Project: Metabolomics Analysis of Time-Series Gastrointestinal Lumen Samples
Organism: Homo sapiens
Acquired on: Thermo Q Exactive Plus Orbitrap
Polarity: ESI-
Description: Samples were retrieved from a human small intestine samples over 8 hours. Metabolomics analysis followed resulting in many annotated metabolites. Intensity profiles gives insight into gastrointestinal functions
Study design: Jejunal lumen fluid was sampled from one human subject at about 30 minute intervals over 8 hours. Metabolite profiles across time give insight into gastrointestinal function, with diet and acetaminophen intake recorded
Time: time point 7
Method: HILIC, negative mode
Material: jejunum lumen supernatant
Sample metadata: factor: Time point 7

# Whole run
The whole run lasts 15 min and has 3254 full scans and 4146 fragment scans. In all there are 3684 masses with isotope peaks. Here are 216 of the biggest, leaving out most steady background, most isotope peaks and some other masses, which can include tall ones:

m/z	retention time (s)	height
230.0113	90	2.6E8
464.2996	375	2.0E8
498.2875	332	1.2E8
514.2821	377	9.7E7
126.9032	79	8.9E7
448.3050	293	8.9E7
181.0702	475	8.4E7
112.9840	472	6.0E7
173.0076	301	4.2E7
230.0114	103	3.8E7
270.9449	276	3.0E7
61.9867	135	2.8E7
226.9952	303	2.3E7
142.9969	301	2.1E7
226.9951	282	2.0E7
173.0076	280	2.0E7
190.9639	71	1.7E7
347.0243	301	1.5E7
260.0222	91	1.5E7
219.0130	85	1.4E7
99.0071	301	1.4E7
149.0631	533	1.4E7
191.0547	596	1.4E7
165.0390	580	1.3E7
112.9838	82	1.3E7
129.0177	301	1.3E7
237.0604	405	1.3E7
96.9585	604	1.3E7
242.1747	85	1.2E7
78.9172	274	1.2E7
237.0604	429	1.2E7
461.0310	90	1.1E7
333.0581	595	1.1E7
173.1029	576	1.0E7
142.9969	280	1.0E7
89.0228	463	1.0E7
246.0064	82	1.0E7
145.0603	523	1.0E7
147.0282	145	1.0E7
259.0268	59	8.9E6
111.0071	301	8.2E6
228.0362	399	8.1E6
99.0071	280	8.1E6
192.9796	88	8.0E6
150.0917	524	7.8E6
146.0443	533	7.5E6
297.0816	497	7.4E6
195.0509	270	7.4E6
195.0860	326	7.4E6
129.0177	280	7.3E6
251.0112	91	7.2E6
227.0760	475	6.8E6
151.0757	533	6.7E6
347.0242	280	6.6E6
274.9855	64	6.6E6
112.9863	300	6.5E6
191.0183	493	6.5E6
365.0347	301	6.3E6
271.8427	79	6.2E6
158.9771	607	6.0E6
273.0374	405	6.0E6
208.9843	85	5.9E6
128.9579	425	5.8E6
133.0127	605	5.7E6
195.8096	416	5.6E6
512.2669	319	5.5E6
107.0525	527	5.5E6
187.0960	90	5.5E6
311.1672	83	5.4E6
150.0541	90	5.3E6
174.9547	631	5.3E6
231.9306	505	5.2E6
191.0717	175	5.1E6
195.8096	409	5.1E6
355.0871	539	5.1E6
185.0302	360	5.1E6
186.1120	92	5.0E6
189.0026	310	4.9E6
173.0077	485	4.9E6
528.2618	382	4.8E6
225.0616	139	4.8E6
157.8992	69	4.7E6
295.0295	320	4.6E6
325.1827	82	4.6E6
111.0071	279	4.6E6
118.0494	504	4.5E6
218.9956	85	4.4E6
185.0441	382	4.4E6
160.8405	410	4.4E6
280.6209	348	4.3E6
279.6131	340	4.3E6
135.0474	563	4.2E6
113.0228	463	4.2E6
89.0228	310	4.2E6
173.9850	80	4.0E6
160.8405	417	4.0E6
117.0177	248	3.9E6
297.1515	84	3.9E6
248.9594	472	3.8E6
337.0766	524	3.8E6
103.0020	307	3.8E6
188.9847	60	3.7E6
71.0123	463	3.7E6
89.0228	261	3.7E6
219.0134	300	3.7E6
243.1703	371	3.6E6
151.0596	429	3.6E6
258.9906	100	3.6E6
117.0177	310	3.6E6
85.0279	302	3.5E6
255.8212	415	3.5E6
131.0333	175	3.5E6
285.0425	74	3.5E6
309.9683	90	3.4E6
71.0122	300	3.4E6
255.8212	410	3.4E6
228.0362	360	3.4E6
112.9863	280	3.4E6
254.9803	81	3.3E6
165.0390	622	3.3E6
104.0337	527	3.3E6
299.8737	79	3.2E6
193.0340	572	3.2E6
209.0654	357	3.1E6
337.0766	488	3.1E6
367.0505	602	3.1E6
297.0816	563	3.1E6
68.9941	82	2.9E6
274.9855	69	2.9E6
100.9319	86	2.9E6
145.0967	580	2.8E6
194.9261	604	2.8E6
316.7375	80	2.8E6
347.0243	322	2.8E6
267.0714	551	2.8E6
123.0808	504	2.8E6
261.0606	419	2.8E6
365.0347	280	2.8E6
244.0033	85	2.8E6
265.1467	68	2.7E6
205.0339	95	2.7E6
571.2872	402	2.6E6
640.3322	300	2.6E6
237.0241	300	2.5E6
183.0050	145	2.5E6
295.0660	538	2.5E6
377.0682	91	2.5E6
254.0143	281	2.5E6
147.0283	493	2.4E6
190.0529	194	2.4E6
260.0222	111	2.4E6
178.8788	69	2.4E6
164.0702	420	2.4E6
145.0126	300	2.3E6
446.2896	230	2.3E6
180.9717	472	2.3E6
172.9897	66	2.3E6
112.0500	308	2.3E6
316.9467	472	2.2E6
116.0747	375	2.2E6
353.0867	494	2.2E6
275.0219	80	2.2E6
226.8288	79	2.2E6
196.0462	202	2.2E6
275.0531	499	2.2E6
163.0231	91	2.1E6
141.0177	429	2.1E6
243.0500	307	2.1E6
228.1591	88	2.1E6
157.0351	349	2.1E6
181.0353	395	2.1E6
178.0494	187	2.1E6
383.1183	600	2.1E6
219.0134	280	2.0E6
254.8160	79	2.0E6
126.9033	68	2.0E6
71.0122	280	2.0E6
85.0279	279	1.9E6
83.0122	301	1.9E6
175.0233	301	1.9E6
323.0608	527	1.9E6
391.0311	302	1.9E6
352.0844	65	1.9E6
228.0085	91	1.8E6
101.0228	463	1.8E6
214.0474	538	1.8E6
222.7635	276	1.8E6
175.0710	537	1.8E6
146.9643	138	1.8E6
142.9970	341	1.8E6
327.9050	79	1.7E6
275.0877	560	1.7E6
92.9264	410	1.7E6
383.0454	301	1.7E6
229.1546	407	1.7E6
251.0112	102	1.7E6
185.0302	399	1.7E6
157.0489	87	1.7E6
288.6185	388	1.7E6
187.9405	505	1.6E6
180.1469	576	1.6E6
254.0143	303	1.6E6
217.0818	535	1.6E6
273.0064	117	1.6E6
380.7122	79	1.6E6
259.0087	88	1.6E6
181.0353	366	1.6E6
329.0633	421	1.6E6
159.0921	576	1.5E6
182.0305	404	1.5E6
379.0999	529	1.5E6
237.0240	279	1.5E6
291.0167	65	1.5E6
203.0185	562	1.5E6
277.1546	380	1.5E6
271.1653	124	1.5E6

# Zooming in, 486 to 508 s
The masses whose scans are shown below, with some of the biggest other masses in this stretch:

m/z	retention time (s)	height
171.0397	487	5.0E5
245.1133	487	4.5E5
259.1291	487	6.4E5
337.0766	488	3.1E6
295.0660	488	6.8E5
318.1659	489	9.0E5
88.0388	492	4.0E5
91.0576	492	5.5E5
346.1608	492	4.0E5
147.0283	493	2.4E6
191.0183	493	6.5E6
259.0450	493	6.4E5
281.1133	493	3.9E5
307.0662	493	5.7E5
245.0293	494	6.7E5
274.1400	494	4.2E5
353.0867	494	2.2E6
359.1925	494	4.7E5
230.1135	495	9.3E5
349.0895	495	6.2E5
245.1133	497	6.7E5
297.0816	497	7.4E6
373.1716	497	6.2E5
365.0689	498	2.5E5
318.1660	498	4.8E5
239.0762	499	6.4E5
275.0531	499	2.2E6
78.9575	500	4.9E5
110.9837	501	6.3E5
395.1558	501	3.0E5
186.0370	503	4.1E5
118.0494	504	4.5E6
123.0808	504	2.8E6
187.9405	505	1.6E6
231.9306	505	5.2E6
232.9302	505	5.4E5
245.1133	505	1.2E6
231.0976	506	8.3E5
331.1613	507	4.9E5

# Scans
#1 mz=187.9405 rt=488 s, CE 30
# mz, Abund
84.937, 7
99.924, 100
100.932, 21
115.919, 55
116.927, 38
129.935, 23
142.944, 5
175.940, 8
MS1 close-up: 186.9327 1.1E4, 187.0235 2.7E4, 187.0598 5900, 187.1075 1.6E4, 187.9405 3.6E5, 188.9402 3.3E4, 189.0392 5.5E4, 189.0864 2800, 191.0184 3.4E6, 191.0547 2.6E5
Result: Likely inorganic or metal-containing ion.

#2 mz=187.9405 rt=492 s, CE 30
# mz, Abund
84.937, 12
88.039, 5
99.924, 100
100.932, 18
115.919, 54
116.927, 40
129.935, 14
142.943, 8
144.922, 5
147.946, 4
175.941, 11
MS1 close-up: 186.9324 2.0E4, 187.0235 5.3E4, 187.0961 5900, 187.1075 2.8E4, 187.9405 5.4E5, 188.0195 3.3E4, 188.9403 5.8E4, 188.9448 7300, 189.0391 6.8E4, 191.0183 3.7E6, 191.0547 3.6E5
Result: Likely inorganic or metal-containing ion.

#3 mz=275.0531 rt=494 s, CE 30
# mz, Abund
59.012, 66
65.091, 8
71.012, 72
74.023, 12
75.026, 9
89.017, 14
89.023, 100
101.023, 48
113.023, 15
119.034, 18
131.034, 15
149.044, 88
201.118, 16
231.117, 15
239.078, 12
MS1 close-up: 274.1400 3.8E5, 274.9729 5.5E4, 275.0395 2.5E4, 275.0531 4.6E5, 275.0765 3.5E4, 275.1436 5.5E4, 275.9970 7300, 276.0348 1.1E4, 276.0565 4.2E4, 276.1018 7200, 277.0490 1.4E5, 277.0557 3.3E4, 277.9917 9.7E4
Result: Best ion formula, uncertain: C8H16ClO8-.
Peak formulas, by exact mass:
59.012: C2H3O2-
71.012: C3H3O2-
89.017: C4H6Cl-
89.023: C3H5O3-
101.023: C4H5O3-
113.023: C5H5O3-
119.034: C4H7O4-
131.034: C5H7O4-
149.044: C5H9O5-
Possible structures for C8H16O8 [M+Cl]- (probability):
OCC(O)C(O)C1OC(O)(CO)C(O)C1O (30%)
OCC(O)C1OC(O)C(O)(CO)C(O)C1O (4%)
glycero-galacto-Octulose, OCC(O)C1OC(O)(CO)C(O)C(O)C1O (3%)
not listed (63%)

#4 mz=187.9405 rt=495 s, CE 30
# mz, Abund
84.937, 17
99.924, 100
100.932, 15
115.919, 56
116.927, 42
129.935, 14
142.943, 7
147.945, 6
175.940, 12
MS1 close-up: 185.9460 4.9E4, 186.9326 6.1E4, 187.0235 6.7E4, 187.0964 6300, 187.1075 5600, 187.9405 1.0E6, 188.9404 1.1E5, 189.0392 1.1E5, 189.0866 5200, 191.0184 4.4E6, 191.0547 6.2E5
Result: Likely inorganic or metal-containing ion.

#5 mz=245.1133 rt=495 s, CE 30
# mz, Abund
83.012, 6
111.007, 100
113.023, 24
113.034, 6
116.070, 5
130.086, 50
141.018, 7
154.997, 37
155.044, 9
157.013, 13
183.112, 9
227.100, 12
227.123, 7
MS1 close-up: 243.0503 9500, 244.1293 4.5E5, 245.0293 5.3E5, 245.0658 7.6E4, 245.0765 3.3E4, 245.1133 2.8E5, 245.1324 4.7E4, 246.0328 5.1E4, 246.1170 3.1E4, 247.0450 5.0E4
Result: Likely formula C10H18N2O5 ([M-H]-, ion C10H17N2O5-). Class: Carboxylic acids and derivatives. This scan alone may not settle the call. The spectrum may be mixed.
Peak formulas, by exact mass:
83.012: C4H3O2-
111.007: C5H3O3-
113.023: C5H5O3-
113.034: C4H5N2O2-
116.070: C5H10NO2-
130.086: C6H12NO2-
141.018: C6H5O4-
155.044: C6H7N2O3-
157.013: C6H5O5-
183.112: C9H15N2O2-
227.100: C10H15N2O4-
Possible structures for C10H18N2O5 [M-H]- (probability):
Ile-Asp, CCC(C)C(N)C(=O)NC(CC(=O)O)C(=O)O (23%)
Leu-Asp, CC(C)CC(N)C(=O)NC(CC(=O)O)C(=O)O (18%)
not listed (59%)

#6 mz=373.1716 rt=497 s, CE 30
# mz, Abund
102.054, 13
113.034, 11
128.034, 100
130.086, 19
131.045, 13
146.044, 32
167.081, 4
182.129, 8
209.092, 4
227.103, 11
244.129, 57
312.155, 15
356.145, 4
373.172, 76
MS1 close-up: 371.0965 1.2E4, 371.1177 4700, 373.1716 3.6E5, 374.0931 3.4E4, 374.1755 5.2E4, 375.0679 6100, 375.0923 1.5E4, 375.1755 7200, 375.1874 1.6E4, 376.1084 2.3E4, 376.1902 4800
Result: Ion formula C15H25N4O7-; adduct and structure open. Class: Polypeptides.
Peak formulas, by exact mass:
102.054: C4H8NO2-
113.034: C4H5N2O2-
128.034: C5H6NO3-
130.086: C6H12NO2-
131.045: C4H7N2O3-
146.044: C5H8NO4-
167.081: C8H11N2O2-
209.092: C10H13N2O3-
227.103: C10H15N2O4-
244.129: C10H18N3O4-
312.155: C14H22N3O5-
356.145: C15H22N3O7-
373.172: C15H25N4O7- precursor

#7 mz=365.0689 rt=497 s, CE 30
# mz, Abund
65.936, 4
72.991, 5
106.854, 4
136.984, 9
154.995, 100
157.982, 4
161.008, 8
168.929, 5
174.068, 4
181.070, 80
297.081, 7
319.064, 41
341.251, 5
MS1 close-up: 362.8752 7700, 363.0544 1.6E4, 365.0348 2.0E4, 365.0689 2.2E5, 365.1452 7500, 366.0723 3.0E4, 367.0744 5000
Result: Ion formula C11H18NaO12-; adduct and structure open. This ion alone may not settle the call.
Peak formulas, by exact mass:
136.984: C4H2NaO4-
154.995: C4H4NaO5-
161.008: C5H5O6-
181.070: C6H13O6-
297.081: C10H17O10-
319.064: C10H16NaO10-

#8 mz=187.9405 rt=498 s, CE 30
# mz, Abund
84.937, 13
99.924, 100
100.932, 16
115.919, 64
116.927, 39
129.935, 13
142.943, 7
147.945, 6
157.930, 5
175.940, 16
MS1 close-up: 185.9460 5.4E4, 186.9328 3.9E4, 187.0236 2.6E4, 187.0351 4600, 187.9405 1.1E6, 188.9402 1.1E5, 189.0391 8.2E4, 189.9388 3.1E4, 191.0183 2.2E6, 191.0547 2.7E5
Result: Likely inorganic or metal-containing ion.

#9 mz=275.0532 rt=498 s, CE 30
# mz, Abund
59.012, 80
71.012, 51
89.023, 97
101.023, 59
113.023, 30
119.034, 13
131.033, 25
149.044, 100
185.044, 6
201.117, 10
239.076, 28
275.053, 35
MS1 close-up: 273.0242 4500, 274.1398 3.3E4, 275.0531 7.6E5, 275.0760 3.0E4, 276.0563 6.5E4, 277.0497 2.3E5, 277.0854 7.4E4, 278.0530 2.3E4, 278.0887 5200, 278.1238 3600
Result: Best ion formula, uncertain: C8H16ClO8-.
Peak formulas, by exact mass:
59.012: C2H3O2-
71.012: C3H3O2-
89.023: C3H5O3-
101.023: C4H5O3-
113.023: C5H5O3-
119.034: C4H7O4-
131.033: C5H7O4-
149.044: C5H9O5-
185.044: C8H9O5-
239.076: C8H15O8-
275.053: C8H16ClO8- precursor
Possible structures for C8H16O8 [M+Cl]- (probability):
OCC(O)C(O)C1OC(O)(CO)C(O)C1O (30%)
OCC(O)C1OC(O)C(O)(CO)C(O)C1O (4%)
glycero-galacto-Octulose, OCC(O)C1OC(O)(CO)C(O)C(O)C1O (3%)
not listed (63%)

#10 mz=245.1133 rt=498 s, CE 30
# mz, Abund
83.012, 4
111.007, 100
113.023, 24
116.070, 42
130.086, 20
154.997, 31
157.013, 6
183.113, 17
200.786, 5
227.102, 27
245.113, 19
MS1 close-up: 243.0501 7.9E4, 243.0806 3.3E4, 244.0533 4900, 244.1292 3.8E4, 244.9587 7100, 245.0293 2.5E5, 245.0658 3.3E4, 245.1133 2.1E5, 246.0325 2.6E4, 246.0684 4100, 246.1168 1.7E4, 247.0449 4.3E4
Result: Likely formula C10H18N2O5 ([M-H]-, ion C10H17N2O5-). This scan alone may not settle the call. The spectrum may be mixed.
Peak formulas, by exact mass:
83.012: C4H3O2-
111.007: C5H3O3-
113.023: C5H5O3-
116.070: C5H10NO2-
130.086: C6H12NO2-
157.013: C6H5O5-
183.113: C9H15N2O2-
227.102: C10H15N2O4-
245.113: C10H17N2O5- precursor
Possible structures for C10H18N2O5 [M-H]- (probability):
Ile-Asp, CCC(C)C(N)C(=O)NC(CC(=O)O)C(=O)O (23%)
Leu-Asp, CC(C)CC(N)C(=O)NC(CC(=O)O)C(=O)O (18%)
not listed (59%)

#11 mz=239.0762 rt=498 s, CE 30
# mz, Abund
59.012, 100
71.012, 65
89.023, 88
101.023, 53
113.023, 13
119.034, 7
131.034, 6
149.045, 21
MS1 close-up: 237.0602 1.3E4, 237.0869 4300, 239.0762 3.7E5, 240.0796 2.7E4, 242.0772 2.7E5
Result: Elutes with scan 9, which has this ion among its fragments, so it may be a piece broken off in the ion source. From this scan alone: Ion formula C8H15O8-; adduct and structure open.
Peak formulas, by exact mass:
59.012: C2H3O2-
71.012: C3H3O2-
89.023: C3H5O3-
101.023: C4H5O3-
113.023: C5H5O3-
119.034: C4H7O4-
131.034: C5H7O4-
149.045: C5H9O5-

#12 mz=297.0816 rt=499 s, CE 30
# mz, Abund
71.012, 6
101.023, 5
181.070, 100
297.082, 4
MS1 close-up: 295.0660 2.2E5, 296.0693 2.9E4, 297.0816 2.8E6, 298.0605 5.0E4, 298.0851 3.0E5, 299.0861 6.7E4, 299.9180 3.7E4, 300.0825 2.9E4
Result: Likely formula C10H18O10 ([M-H]-, ion C10H17O10-).
Peak formulas, by exact mass:
71.012: C3H3O2-
101.023: C4H5O3-
181.070: C6H13O6-
297.082: C10H17O10- precursor
Possible structures for C10H18O10 [M-H]- (probability):
O=C(O)CC(OCC(O)C(O)C(O)C(O)CO)C(=O)O (25%)
O=C(O)CC(O)C(=O)OCC(O)C(O)C(O)C(O)CO (22%)
O=C(CC(O)C(=O)O)OCC(O)C(O)C(O)C(O)CO (11%)
not listed (42%)

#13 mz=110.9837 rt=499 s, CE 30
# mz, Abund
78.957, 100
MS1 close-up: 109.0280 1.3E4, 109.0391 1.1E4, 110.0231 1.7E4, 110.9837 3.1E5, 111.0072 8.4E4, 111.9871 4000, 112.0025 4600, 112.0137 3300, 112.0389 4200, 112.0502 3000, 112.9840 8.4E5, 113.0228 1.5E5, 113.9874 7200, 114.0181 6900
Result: Likely formula CH5O4P ([M-H]-, ion CH4O4P-). This scan alone may not settle the call.
Peak formulas, by exact mass:
78.957: O3P-
Possible structures for CH5O4P [M-H]- (probability):
Methyl dihydrogen phosphate, COP(=O)(O)O (41%)
(Hydroxymethyl)phosphonic acid, O=P(O)(O)CO (9%)
not listed (50%)

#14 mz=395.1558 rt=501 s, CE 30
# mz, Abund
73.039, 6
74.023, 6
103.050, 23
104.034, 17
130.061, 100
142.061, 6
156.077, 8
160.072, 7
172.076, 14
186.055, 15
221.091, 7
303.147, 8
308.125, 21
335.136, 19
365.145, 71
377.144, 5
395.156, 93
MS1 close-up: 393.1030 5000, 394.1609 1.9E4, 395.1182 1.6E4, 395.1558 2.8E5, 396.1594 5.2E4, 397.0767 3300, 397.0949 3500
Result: Likely formula C15H26N4O7 ([M+Na-2H]-, ion C15H24N4NaO7-). Class: Polypeptides. This ion alone may not settle the call.
Peak formulas, by exact mass:
73.039: C2H5N2O-
74.023: C2H4NO2-
104.034: C3H6NO3-
172.076: C11H10NO-
186.055: C11H8NO2-
308.125: C14H18N3O5-
335.136: C15H19N4O5-
377.144: C15H22N4NaO6-

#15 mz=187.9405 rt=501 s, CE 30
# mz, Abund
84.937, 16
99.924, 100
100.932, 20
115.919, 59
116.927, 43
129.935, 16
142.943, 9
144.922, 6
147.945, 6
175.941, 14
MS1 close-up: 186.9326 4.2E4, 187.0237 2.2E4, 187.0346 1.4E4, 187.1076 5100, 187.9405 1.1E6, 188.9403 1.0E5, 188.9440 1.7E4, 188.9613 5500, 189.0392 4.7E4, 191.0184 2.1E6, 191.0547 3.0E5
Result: Likely inorganic or metal-containing ion.

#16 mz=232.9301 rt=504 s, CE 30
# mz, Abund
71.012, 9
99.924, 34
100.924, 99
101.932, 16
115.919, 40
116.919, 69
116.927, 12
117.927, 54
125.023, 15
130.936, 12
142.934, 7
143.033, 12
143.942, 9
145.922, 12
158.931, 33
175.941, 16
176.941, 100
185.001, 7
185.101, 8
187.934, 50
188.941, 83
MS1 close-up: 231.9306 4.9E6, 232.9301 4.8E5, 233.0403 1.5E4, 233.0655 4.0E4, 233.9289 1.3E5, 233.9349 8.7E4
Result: Likely inorganic or metal-containing ion.

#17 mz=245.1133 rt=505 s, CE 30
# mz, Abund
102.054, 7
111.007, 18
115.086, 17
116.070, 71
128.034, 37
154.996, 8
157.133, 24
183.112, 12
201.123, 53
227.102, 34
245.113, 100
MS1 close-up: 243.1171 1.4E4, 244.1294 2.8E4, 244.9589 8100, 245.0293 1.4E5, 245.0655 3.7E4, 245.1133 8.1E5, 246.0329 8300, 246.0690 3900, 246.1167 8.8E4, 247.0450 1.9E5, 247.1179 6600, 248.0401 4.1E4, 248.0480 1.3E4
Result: C10H18N2O5, seen as [M-H]-. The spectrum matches Val-Glu, OC(=O)C(CCC(=O)O)NC(=O)C(N)C(C)C (MSI level 2). Regioisomers cannot be ruled out by MS2. Belongs to Carboxylic acids and derivatives.
Peak formulas, by exact mass:
102.054: C4H8NO2-
115.086: C5H11N2O- (piece *NC(=O)C(N)C(C)C)
116.070: C5H10NO2-
128.034: C5H6NO3-
157.133: C8H17N2O-
183.112: C9H15N2O2-
201.123: C9H17N2O3-
227.102: C10H15N2O4-
245.113: C10H17N2O5- precursor

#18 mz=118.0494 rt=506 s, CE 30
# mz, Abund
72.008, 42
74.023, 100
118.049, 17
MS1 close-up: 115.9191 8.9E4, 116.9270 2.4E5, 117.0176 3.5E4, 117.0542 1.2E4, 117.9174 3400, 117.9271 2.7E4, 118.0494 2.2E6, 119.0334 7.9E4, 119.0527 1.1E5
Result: [M-H]- of C4H9NO3: threonine, CC(O)C(N)C(=O)O. Class: Carboxylic acids and derivatives.
Peak formulas, by exact mass:
72.008: C2H2NO2-
74.023: C2H4NO2- glycinate
118.049: C4H8NO3- precursor
Possible structures for C4H9NO3 [M-H]- (probability):
threonine, CC(O)C(N)C(=O)O (93%)
not listed (7%)

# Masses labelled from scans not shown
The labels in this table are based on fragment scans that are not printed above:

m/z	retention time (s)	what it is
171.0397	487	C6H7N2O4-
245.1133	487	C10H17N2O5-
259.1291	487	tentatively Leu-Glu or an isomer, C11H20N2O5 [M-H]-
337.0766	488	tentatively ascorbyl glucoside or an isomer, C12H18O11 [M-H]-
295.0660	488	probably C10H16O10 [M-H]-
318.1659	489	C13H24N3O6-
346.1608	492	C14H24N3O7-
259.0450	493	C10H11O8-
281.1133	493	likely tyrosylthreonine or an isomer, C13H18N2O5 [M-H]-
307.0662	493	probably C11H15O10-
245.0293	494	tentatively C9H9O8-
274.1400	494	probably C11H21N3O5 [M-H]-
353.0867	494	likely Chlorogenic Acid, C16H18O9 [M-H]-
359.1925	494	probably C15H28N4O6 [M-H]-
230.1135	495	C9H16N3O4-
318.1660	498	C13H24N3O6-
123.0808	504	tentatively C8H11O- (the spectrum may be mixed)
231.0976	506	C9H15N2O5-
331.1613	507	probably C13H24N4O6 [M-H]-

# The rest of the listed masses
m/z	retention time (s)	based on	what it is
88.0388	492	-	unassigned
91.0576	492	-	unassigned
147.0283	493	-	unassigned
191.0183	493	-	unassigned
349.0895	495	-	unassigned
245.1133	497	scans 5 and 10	probably C10H18N2O5 [M-H]- (the spectrum may be mixed)
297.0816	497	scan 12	probably C10H18O10 [M-H]-
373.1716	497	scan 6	C15H25N4O7-
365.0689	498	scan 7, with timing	probably [M-H+HCOONa]- of the molecule that gives 297.0816 (C10H18O10)
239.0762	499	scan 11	C8H15O8-
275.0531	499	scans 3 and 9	tentatively C8H16ClO8-
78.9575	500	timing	probably an in-source fragment of the molecule that gives 110.9837 (CH5O4P)
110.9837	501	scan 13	probably CH5O4P [M-H]-
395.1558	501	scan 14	probably C15H26N4O7 [M+Na-2H]-
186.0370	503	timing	probably [M-H+HCOONa]- of the molecule that gives 118.0494 (threonine)
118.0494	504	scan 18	threonine, C4H9NO3 [M-H]-
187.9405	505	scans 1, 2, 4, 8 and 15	probably an inorganic or metal-containing ion
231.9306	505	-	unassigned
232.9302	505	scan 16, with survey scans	probably an isotope peak of 231.9306
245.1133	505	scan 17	putatively Val-Glu, C10H18N2O5 [M-H]-

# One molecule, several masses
- At 497 s, 2 masses probably come from one molecule, C10H18O10: 297.0816 [M-H]- and 365.0689 [M-H+HCOONa]-.
- At 501 s, 2 masses probably come from one molecule, CH5O4P: 110.9837 [M-H]- and 78.9575 fragment.
- At 504 s, 2 masses probably come from one molecule, threonine (C4H9NO3): 118.0494 [M-H]- and 186.0370 [M-H+HCOONa]-.